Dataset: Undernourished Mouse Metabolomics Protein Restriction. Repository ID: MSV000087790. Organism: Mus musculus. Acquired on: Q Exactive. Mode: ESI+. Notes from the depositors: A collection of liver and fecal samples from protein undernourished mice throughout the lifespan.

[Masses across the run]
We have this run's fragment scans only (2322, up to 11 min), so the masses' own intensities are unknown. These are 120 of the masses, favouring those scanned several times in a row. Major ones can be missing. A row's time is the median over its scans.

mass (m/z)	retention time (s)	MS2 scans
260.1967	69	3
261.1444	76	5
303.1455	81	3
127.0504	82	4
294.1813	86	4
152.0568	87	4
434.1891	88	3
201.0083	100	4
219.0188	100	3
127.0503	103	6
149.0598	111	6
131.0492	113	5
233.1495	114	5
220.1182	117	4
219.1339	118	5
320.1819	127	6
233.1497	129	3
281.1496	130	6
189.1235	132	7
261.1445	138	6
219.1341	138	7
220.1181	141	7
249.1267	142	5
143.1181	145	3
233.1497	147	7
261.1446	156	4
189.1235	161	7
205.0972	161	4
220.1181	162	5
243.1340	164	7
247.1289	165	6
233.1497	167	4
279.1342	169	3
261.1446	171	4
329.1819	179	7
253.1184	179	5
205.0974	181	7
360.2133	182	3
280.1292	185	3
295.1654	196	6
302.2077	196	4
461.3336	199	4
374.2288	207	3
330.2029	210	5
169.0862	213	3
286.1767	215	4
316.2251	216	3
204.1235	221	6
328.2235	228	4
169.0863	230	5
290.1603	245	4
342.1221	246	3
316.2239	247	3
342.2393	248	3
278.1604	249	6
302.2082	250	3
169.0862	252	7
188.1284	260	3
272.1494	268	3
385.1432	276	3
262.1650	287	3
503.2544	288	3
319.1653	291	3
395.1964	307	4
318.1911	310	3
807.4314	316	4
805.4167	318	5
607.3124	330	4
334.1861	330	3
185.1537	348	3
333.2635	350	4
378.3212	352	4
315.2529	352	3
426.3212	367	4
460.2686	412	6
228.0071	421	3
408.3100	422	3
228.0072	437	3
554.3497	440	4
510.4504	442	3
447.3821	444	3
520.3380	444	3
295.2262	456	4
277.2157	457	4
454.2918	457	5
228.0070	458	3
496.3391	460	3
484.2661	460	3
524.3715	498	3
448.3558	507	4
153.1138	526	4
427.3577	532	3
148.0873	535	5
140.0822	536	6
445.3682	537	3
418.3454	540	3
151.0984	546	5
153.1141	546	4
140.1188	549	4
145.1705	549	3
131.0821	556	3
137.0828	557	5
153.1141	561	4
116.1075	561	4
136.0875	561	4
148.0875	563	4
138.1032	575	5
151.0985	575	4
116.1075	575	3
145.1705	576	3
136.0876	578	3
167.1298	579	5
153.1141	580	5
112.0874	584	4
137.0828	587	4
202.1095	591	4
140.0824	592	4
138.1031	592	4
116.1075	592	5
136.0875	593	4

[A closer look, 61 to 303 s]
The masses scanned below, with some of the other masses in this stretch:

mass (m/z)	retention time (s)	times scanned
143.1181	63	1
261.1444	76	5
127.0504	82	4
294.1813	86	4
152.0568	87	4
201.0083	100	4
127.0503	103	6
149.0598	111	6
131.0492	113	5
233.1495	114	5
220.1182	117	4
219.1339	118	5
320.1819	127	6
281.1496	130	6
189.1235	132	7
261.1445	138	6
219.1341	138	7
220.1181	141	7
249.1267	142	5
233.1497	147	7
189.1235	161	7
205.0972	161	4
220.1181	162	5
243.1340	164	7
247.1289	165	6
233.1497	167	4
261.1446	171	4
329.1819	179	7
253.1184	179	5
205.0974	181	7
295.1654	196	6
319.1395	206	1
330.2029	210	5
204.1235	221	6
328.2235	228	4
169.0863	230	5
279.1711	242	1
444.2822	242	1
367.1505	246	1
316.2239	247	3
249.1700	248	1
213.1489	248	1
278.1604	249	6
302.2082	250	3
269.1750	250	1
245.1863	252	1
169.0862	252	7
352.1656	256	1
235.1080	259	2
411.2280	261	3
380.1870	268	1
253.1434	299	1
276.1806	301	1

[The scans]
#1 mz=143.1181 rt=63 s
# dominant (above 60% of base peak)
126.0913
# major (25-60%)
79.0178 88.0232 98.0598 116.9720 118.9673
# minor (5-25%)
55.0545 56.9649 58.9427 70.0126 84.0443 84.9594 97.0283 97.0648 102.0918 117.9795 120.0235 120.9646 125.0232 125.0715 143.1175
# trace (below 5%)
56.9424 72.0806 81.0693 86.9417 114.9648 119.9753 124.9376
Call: Ion formula C7H15N2O+; adduct and structure open. May be an in-source fragment. Much of the strong signal is not assigned to this ion.

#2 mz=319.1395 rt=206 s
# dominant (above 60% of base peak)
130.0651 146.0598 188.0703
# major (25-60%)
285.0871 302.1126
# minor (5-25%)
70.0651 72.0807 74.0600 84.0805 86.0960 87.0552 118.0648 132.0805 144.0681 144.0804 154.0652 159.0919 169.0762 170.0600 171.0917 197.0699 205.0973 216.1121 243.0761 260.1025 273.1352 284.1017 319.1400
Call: Likely Asn-Trp, NC(=O)CC(N)C(=O)NC(Cc1c[nH]c2ccccc12)C(=O)O or a close isomer (C15H18N4O4, [M+H]+). Confidence 0.72. Class: Carboxylic acids and derivatives.
Peak formulas, by exact mass:
- 70.0651 C4H8N+
- 72.0807 C4H10N+
- 74.0600 C3H8NO+
- 84.0805 C5H10N+
- 86.0960 C5H12N+
- 87.0552 C3H7N2O+
- 118.0648 C8H8N+
- 130.0651 C9H8N+
- 132.0805 C9H10N+
- 144.0804 C10H10N+
- 146.0598 C9H8NO+
- 154.0652 C11H8N+
- 159.0919 C10H11N2+
- 169.0762 C11H9N2+
- 170.0600 C11H8NO+
- 171.0917 C11H11N2+
- 188.0703 C11H10NO2+
- 197.0699 C12H9N2O+
- 205.0973 C11H13N2O2+
- 216.1121 C12H14N3O+
- 243.0761 C13H11N2O3+ (C2H8N2O lost)
- 260.1025 C13H14N3O3+ (C2H5NO lost)
- 273.1352 C14H17N4O2+ (CH2O2 lost)
- 284.1017 C15H14N3O3+ (H2O + NH3 lost)
- 302.1126 C15H16N3O4+ (NH3 lost)
- 319.1400 C15H19N4O4+ (precursor)

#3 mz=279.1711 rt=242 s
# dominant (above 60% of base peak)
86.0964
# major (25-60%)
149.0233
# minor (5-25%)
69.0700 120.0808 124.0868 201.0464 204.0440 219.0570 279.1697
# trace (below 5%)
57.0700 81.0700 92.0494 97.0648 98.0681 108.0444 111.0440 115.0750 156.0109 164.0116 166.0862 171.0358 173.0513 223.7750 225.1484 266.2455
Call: C15H23N2O3+; most likely C15H22N2O3 as [M+H]+. No structure assigned. Confidence 0.96. Class: Carboxylic acids and derivatives.
Peak formulas, by exact mass:
- 69.0700 C5H9+
- 86.0964 C5H12N+
- 92.0494 C6H6N+
- 108.0444 C6H6NO+
- 120.0808 C8H10N+
- 149.0233 C8H5O3+
- 279.1697 C15H23N2O3+ (precursor)
Ranked candidates for C15H22N2O3 [M+H]+:
- 16% H-Leu-Phe-OH, CC(C)CC(N)C(=O)NC(Cc1ccccc1)C(=O)O
- 11% H-Ile-Phe, CCC(C)C(N)C(=O)NC(Cc1ccccc1)C(=O)O
- 73% something else

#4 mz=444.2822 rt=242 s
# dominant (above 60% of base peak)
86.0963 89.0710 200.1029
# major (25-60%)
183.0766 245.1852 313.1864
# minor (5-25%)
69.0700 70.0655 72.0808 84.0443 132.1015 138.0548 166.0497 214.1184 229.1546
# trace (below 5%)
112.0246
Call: C20H38N5O6+; most likely C20H37N5O6 as [M+H]+. No structure assigned. Confidence 0.99.
Peak formulas, by exact mass:
- 69.0700 C5H9+
- 70.0655 C4H8N+
- 72.0808 C4H10N+
- 84.0443 C4H6NO+
- 86.0963 C5H12N+
- 89.0710 C3H9N2O+
- 132.1015 C6H14NO2+
- 138.0548 C7H8NO2+
- 166.0497 C8H8NO3+
- 183.0766 C8H11N2O3+
- 200.1029 C8H14N3O3+
- 214.1184 C9H16N3O3+
- 229.1546 C11H21N2O3+
- 245.1852 C12H25N2O3+
- 313.1864 C14H25N4O4+
Ranked candidates for C20H37N5O6 [M+H]+:
- 7% CC(C)CC(NC(=O)C(CC(C)C)NC(=O)C(CCC(N)=O)NC(=O)C(C)N)C(=O)O (in silico)
- 3% CCC(C)C(NC(=O)C(CC(C)C)NC(=O)C(CCC(N)=O)NC(=O)C(C)N)C(=O)O (in silico)
- 90% something else

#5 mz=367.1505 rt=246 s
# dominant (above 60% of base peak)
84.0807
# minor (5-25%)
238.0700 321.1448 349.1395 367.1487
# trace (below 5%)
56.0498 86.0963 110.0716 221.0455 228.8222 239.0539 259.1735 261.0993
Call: Ion formula C17H23N2O7+; adduct and structure open. Confidence 0.99. Class: Carboxylic acids and derivatives.
Peak formulas, by exact mass:
- 84.0807 C5H10N+
- 238.0700 C11H12NO5+
- 321.1448 C16H21N2O5+ (CH2O2 lost)
- 349.1395 C17H21N2O6+ (H2O lost)
- 367.1487 C17H23N2O7+ (precursor)

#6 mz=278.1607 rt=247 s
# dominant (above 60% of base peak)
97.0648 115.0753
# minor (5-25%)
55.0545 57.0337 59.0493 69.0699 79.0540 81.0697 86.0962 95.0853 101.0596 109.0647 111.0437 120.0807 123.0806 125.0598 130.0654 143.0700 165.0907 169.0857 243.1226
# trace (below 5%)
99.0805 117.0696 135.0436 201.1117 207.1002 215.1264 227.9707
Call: C12H24NO6+; most likely C12H20O6 as [M+NH4]+. No structure assigned. Confidence 0.91.
Peak formulas, by exact mass:
- 55.0545 C4H7+
- 57.0337 C3H5O+
- 59.0493 C3H7O+
- 69.0699 C5H9+
- 79.0540 C6H7+
- 81.0697 C6H9+
- 95.0853 C7H11+
- 97.0648 C6H9O+
- 101.0596 C5H9O2+
- 109.0647 C7H9O+
- 111.0437 C6H7O2+
- 115.0753 C6H11O2+
- 123.0806 C8H11O+
- 125.0598 C7H9O2+
- 135.0436 C8H7O2+
- 143.0700 C7H11O3+
- 165.0907 C10H13O2+
- 169.0857 C9H13O3+
- 243.1226 C12H19O5+ (H2O + NH3 lost)

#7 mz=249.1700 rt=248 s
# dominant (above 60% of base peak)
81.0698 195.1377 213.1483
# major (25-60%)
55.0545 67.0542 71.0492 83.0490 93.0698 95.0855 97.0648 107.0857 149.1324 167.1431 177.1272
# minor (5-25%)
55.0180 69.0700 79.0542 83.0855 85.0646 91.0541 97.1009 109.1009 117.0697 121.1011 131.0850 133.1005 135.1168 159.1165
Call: C12H25O5+; most likely C12H24O5 as [M+H]+. No structure assigned. Confidence 1.00.
Peak formulas, by exact mass:
- 55.0180 C3H3O+
- 55.0545 C4H7+
- 67.0542 C5H7+
- 69.0700 C5H9+
- 71.0492 C4H7O+
- 79.0542 C6H7+
- 81.0698 C6H9+
- 83.0490 C5H7O+
- 83.0855 C6H11+
- 85.0646 C5H9O+
- 91.0541 C7H7+
- 93.0698 C7H9+
- 95.0855 C7H11+
- 97.0648 C6H9O+
- 97.1009 C7H13+
- 107.0857 C8H11+
- 109.1009 C8H13+
- 117.0697 C9H9+
- 121.1011 C9H13+
- 131.0850 C10H11+
- 133.1005 C10H13+
- 135.1168 C10H15+
- 149.1324 C11H17+
- 159.1165 C12H15+
- 167.1431 C11H19O+
- 177.1272 C12H17O+
- 195.1377 C12H19O2+ (3 H2O lost)
- 213.1483 C12H21O3+ (2 H2O lost)
Ranked candidates for C12H24O5 [M+H]+:
- 9% O=C(O)CCCCCCCCC(O)C(O)CO (in silico)
- 3% O=C(O)CCCCCCCC(O)C(O)CCO (in silico)
- 88% something else

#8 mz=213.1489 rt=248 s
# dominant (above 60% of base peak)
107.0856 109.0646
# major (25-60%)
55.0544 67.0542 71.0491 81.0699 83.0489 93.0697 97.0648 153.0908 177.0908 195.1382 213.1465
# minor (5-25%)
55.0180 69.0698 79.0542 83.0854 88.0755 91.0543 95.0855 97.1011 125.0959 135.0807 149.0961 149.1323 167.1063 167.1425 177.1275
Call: Appears at about the same time as scan 7, and together they fit one molecule, C12H24O5, as [M+H]+ there and [M+H-2H2O]+ here. That would make the ion C12H21O3+.
Peak formulas, by exact mass:
- 55.0180 C3H3O+
- 55.0544 C4H7+
- 67.0542 C5H7+
- 69.0698 C5H9+
- 71.0491 C4H7O+
- 79.0542 C6H7+
- 81.0699 C6H9+
- 83.0489 C5H7O+
- 83.0854 C6H11+
- 91.0543 C7H7+
- 93.0697 C7H9+
- 95.0855 C7H11+
- 97.0648 C6H9O+
- 97.1011 C7H13+
- 107.0856 C8H11+
- 109.0646 C7H9O+
- 125.0959 C8H13O+ (C4H8O2 lost)
- 135.0807 C9H11O+
- 149.0961 C10H13O+
- 149.1323 C11H17+ (CH2O2 + H2O lost)
- 153.0908 C9H13O2+ (C3H8O lost)
- 167.1063 C10H15O2+ (C2H6O lost)
- 167.1425 C11H19O+ (CH2O2 lost)
- 177.1275 C12H17O+ (2 H2O lost)
- 195.1382 C12H19O2+ (H2O lost)
- 213.1465 C12H21O3+ (precursor)

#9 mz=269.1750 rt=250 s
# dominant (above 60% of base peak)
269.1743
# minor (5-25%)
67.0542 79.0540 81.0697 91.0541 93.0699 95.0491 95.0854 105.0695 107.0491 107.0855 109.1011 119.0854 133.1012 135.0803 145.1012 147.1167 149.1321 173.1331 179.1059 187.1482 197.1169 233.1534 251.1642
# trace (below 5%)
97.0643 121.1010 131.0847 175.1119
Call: Ion formula C15H25O4+; adduct and structure open. Confidence 1.00.
Peak formulas, by exact mass:
- 67.0542 C5H7+
- 79.0540 C6H7+
- 81.0697 C6H9+
- 91.0541 C7H7+
- 93.0699 C7H9+
- 95.0491 C6H7O+
- 95.0854 C7H11+
- 97.0643 C6H9O+
- 105.0695 C8H9+
- 107.0491 C7H7O+
- 107.0855 C8H11+
- 109.1011 C8H13+
- 119.0854 C9H11+
- 121.1010 C9H13+
- 131.0847 C10H11+
- 133.1012 C10H13+
- 135.0803 C9H11O+
- 145.1012 C11H13+
- 147.1167 C11H15+
- 149.1321 C11H17+
- 173.1331 C13H17+
- 175.1119 C12H15O+
- 179.1059 C11H15O2+ (C4H10O2 lost)
- 187.1482 C14H19+
- 197.1169 C11H17O3+ (C4H8O lost)
- 233.1534 C15H21O2+ (2 H2O lost)
- 251.1642 C15H23O3+ (H2O lost)
- 269.1743 C15H25O4+ (precursor)
Ranked candidates for C15H24O4 [M+H]+:
- 7% CC1CCC2C(C)COC3OC4(C)CCC1C32OO4
- 6% Deoxydihydro-artemisinin, CC1CCC2C(C)C(O)OC3OC4(C)CCC1C32O4
- 87% something else

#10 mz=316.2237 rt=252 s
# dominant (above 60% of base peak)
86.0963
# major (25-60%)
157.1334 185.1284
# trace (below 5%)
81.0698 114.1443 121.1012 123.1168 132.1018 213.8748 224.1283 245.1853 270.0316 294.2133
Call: C15H30N3O4+; most likely C15H29N3O4 as [M+H]+. No structure assigned. Confidence 0.98.
Peak formulas, by exact mass:
- 86.0963 C5H12N+
- 157.1334 C8H17N2O+
- 185.1284 C9H17N2O2+
- 245.1853 C12H25N2O3+ (C3H5NO lost)
Ranked candidates for C15H29N3O4 [M+H]+:
- 8% Ala-Ile-Ile, CCC(C)C(NC(=O)C(NC(=O)C(C)N)C(C)CC)C(=O)O
- 6% Ala-Ile-Leu, CCC(C)C(NC(=O)C(C)N)C(=O)NC(CC(C)C)C(=O)O
- 5% Ala-Leu-Ile, CCC(C)C(NC(=O)C(CC(C)C)NC(=O)C(C)N)C(=O)O
- 3% Ala-Leu-Leu, CC(C)CC(NC(=O)C(CC(C)C)NC(=O)C(C)N)C(=O)O
- 78% something else

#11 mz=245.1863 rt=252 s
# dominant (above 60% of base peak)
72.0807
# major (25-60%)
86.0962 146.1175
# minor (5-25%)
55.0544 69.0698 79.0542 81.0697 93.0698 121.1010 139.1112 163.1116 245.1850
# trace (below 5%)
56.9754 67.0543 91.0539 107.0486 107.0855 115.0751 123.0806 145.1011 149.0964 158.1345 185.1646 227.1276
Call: C12H25N2O3+; most likely C12H24N2O3 as [M+H]+. No structure assigned. Confidence 0.99. Class: Carboxylic acids and derivatives.
Peak formulas, by exact mass:
- 55.0544 C4H7+
- 69.0698 C5H9+
- 72.0807 C4H10N+
- 79.0542 C6H7+
- 81.0697 C6H9+
- 86.0962 C5H12N+
- 93.0698 C7H9+
- 107.0855 C8H11+
- 121.1010 C9H13+
- 139.1112 C9H15O+
- 145.1011 C11H13+
- 146.1175 C7H16NO2+ (C5H9NO lost)
- 163.1116 C11H15O+
- 185.1646 C10H21N2O+ (C2H4O2 lost)
- 245.1850 C12H25N2O3+ (precursor)

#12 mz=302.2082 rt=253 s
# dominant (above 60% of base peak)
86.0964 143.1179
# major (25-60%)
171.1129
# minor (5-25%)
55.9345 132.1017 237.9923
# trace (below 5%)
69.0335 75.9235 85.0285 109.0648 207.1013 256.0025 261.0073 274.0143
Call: C14H28N3O4+; most likely C14H27N3O4 as [M+H]+. No structure assigned. Confidence 0.96.
Peak formulas, by exact mass:
- 85.0285 C4H5O2+
- 86.0964 C5H12N+
- 132.1017 C6H14NO2+
- 143.1179 C7H15N2O+
- 171.1129 C8H15N2O2+
Ranked candidates for C14H27N3O4 [M+H]+:
- 17% Gly-Ile-Ile, CCC(C)C(NC(=O)C(NC(=O)CN)C(C)CC)C(=O)O
- 5% Gly-Leu-Ile, CCC(C)C(NC(=O)C(CC(C)C)NC(=O)CN)C(=O)O
- 4% Gly-Ile-Leu, CCC(C)C(NC(=O)CN)C(=O)NC(CC(C)C)C(=O)O
- 74% something else

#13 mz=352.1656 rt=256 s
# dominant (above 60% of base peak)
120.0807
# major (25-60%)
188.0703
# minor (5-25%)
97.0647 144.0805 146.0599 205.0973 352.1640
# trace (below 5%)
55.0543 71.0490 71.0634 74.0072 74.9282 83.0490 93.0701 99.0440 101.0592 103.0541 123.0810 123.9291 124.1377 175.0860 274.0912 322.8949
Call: Level 3: C20H21N3O3 | [M+H]+ | H-phe-trp-oh or isomer | c1ccc2[nH]cc(CC(NC(=O)C(N)Cc3ccccc3)C(=O)O)c2c1. Belongs to Carboxylic acids and derivatives.
Peak formulas, by exact mass:
- 103.0541 C8H7+
- 120.0807 C8H10N+
- 146.0599 C9H8NO+
- 175.0860 C10H11N2O+
- 188.0703 C11H10NO2+
- 205.0973 C11H13N2O2+
- 352.1640 C20H22N3O3+ (precursor)

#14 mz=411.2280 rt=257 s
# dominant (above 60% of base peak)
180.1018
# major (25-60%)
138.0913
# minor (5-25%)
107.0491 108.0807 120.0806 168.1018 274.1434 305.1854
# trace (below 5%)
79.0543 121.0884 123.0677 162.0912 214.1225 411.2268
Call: C24H31N2O4+; most likely C24H30N2O4 as [M+H]+. No structure assigned. Confidence 0.89.
Peak formulas, by exact mass:
- 107.0491 C7H7O+
- 108.0807 C7H10N+
- 120.0806 C8H10N+
- 138.0913 C8H12NO+
- 162.0912 C10H12NO+
- 168.1018 C9H14NO2+
- 180.1018 C10H14NO2+
- 274.1434 C16H20NO3+
- 305.1854 C17H25N2O3+
- 411.2268 C24H31N2O4+ (precursor)

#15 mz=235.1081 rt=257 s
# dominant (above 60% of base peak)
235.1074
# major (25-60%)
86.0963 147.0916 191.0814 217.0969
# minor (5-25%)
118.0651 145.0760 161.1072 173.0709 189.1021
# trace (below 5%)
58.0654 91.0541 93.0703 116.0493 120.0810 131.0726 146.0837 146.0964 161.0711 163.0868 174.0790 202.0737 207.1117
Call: Ion formula C12H15N2O3+; adduct and structure open. Confidence 1.00.
Peak formulas, by exact mass:
- 118.0651 C8H8N+
- 145.0760 C9H9N2+ (C3H6O3 lost)
- 147.0916 C9H11N2+ (C3H4O3 lost)
- 161.1072 C10H13N2+ (C2H2O3 lost)
- 173.0709 C10H9N2O+ (C2H6O2 lost)
- 189.1021 C11H13N2O+ (CH2O2 lost)
- 191.0814 C10H11N2O2+ (C2H4O lost)
- 217.0969 C12H13N2O2+ (H2O lost)
- 235.1074 C12H15N2O3+ (precursor)

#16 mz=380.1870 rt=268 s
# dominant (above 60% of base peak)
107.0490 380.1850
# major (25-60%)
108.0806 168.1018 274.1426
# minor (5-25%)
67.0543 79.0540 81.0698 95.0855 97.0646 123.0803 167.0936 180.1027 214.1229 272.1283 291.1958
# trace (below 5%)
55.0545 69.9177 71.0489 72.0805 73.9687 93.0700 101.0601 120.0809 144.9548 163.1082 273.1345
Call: Precursor ion composition C20H27FNO5+; no structure assigned.
Peak formulas, by exact mass:
- 67.0543 C5H7+
- 79.0540 C6H7+
- 81.0698 C6H9+
- 95.0855 C7H11+
- 97.0646 C6H9O+
- 101.0601 C5H9O2+
- 107.0490 C7H7O+
- 123.0803 C8H11O+
- 168.1018 C9H14NO2+
- 274.1426 C16H20NO3+
- 291.1958 C18H27O3+ (C2FNO2 lost)
- 380.1850 C20H27FNO5+ (precursor)

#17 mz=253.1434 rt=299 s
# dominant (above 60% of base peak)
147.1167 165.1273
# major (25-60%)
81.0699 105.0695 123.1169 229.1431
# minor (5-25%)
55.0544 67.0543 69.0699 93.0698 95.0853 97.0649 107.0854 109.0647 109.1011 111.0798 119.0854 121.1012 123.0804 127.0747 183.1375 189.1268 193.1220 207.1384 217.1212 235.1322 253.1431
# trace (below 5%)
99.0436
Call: Ion formula C14H21O4+; adduct and structure open. Confidence 0.99.
Peak formulas, by exact mass:
- 55.0544 C4H7+
- 67.0543 C5H7+
- 69.0699 C5H9+
- 81.0699 C6H9+
- 93.0698 C7H9+
- 95.0853 C7H11+
- 97.0649 C6H9O+
- 99.0436 C5H7O2+
- 105.0695 C8H9+
- 107.0854 C8H11+
- 109.0647 C7H9O+
- 109.1011 C8H13+
- 111.0798 C7H11O+
- 119.0854 C9H11+
- 121.1012 C9H13+
- 123.0804 C8H11O+
- 123.1169 C9H15+
- 127.0747 C7H11O2+
- 147.1167 C11H15+
- 165.1273 C11H17O+ (C3H4O3 lost)
- 183.1375 C11H19O2+ (C3H2O2 lost)
- 189.1268 C13H17O+ (CH2O2 + H2O lost)
- 193.1220 C12H17O2+ (C2H4O2 lost)
- 207.1384 C13H19O2+ (CH2O2 lost)
- 217.1212 C14H17O2+ (2 H2O lost)
- 235.1322 C14H19O3+ (H2O lost)
- 253.1431 C14H21O4+ (precursor)

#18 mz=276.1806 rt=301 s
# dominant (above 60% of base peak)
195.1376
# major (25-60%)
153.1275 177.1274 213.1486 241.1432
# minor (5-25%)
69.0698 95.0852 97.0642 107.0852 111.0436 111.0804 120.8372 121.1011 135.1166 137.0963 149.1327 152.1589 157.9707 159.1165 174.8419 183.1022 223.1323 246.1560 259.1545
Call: Ion formula C13H26NO5+; adduct and structure open. Confidence 1.00.
Peak formulas, by exact mass:
- 69.0698 C5H9+
- 95.0852 C7H11+
- 97.0642 C6H9O+
- 107.0852 C8H11+
- 111.0436 C6H7O2+
- 111.0804 C7H11O+
- 121.1011 C9H13+
- 135.1166 C10H15+
- 137.0963 C9H13O+
- 149.1327 C11H17+
- 153.1275 C10H17O+
- 159.1165 C12H15+
- 177.1274 C12H17O+
- 183.1022 C10H15O3+
- 195.1376 C12H19O2+
- 213.1486 C12H21O3+ (CH5NO2 lost)
- 223.1323 C13H19O3+ (2 H2O + NH3 lost)
- 241.1432 C13H21O4+ (H2O + NH3 lost)
- 259.1545 C13H23O5+ (NH3 lost)

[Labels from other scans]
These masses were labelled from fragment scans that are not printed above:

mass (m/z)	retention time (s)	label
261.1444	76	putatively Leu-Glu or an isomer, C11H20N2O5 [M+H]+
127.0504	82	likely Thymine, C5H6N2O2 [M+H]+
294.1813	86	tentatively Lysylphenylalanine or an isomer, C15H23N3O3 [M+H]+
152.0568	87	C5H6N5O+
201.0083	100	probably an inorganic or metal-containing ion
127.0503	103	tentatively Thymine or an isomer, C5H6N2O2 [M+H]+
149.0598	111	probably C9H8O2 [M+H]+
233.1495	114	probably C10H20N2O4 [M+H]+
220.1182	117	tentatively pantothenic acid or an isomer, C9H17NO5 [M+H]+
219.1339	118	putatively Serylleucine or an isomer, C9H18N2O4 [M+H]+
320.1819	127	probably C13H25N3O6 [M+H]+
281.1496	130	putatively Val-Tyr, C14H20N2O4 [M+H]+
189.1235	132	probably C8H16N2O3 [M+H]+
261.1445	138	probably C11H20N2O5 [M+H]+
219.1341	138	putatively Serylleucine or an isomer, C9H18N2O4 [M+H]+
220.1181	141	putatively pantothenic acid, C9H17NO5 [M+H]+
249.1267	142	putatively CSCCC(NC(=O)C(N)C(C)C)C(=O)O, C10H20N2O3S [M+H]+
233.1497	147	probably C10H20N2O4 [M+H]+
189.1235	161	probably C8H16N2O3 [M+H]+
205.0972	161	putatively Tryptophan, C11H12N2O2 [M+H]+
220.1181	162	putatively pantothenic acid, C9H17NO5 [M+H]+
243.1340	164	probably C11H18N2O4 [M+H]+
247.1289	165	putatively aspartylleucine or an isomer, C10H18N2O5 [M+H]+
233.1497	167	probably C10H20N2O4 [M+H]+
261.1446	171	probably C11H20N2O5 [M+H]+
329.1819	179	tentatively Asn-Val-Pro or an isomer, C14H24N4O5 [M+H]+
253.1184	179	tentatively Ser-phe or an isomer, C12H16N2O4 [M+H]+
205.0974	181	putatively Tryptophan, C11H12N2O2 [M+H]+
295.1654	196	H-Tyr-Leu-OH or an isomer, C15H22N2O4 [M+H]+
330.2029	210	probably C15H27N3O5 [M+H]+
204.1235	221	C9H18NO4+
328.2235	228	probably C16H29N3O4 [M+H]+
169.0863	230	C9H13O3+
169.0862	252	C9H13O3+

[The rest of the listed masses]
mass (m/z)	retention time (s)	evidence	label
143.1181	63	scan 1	probably C7H15N2O+ (the spectrum may be mixed)
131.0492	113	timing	probably [M+H-H2O]+ of the molecule that gives 149.0598 (C9H8O2)
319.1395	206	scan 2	likely Asn-Trp or an isomer, C15H18N4O4 [M+H]+
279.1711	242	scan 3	probably C15H22N2O3 [M+H]+
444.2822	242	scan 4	probably C20H37N5O6 [M+H]+
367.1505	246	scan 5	C17H23N2O7+
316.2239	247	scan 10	probably C15H29N3O4 [M+H]+
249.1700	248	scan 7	probably C12H24O5 [M+H]+
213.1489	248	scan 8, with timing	probably [M+H-2H2O]+ of the molecule that gives 249.1700 (C12H24O5)
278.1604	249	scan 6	probably C12H20O6 [M+NH4]+
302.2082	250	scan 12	probably C14H27N3O4 [M+H]+
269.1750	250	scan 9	C15H25O4+
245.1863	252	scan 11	probably C12H24N2O3 [M+H]+
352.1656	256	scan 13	tentatively H-phe-trp-oh or an isomer, C20H21N3O3 [M+H]+
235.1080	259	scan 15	C12H15N2O3+
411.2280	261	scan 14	probably C24H30N2O4 [M+H]+
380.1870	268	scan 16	C20H27FNO5+
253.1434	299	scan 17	C14H21O4+
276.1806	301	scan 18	C13H26NO5+

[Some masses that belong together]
- At 111 s, 2 masses probably come from one molecule, C9H8O2: 149.0598 [M+H]+ and 131.0492 [M+H-H2O]+.
- At 248 s, 2 masses probably come from one molecule, C12H24O5: 249.1700 [M+H]+ and 213.1489 [M+H-2H2O]+.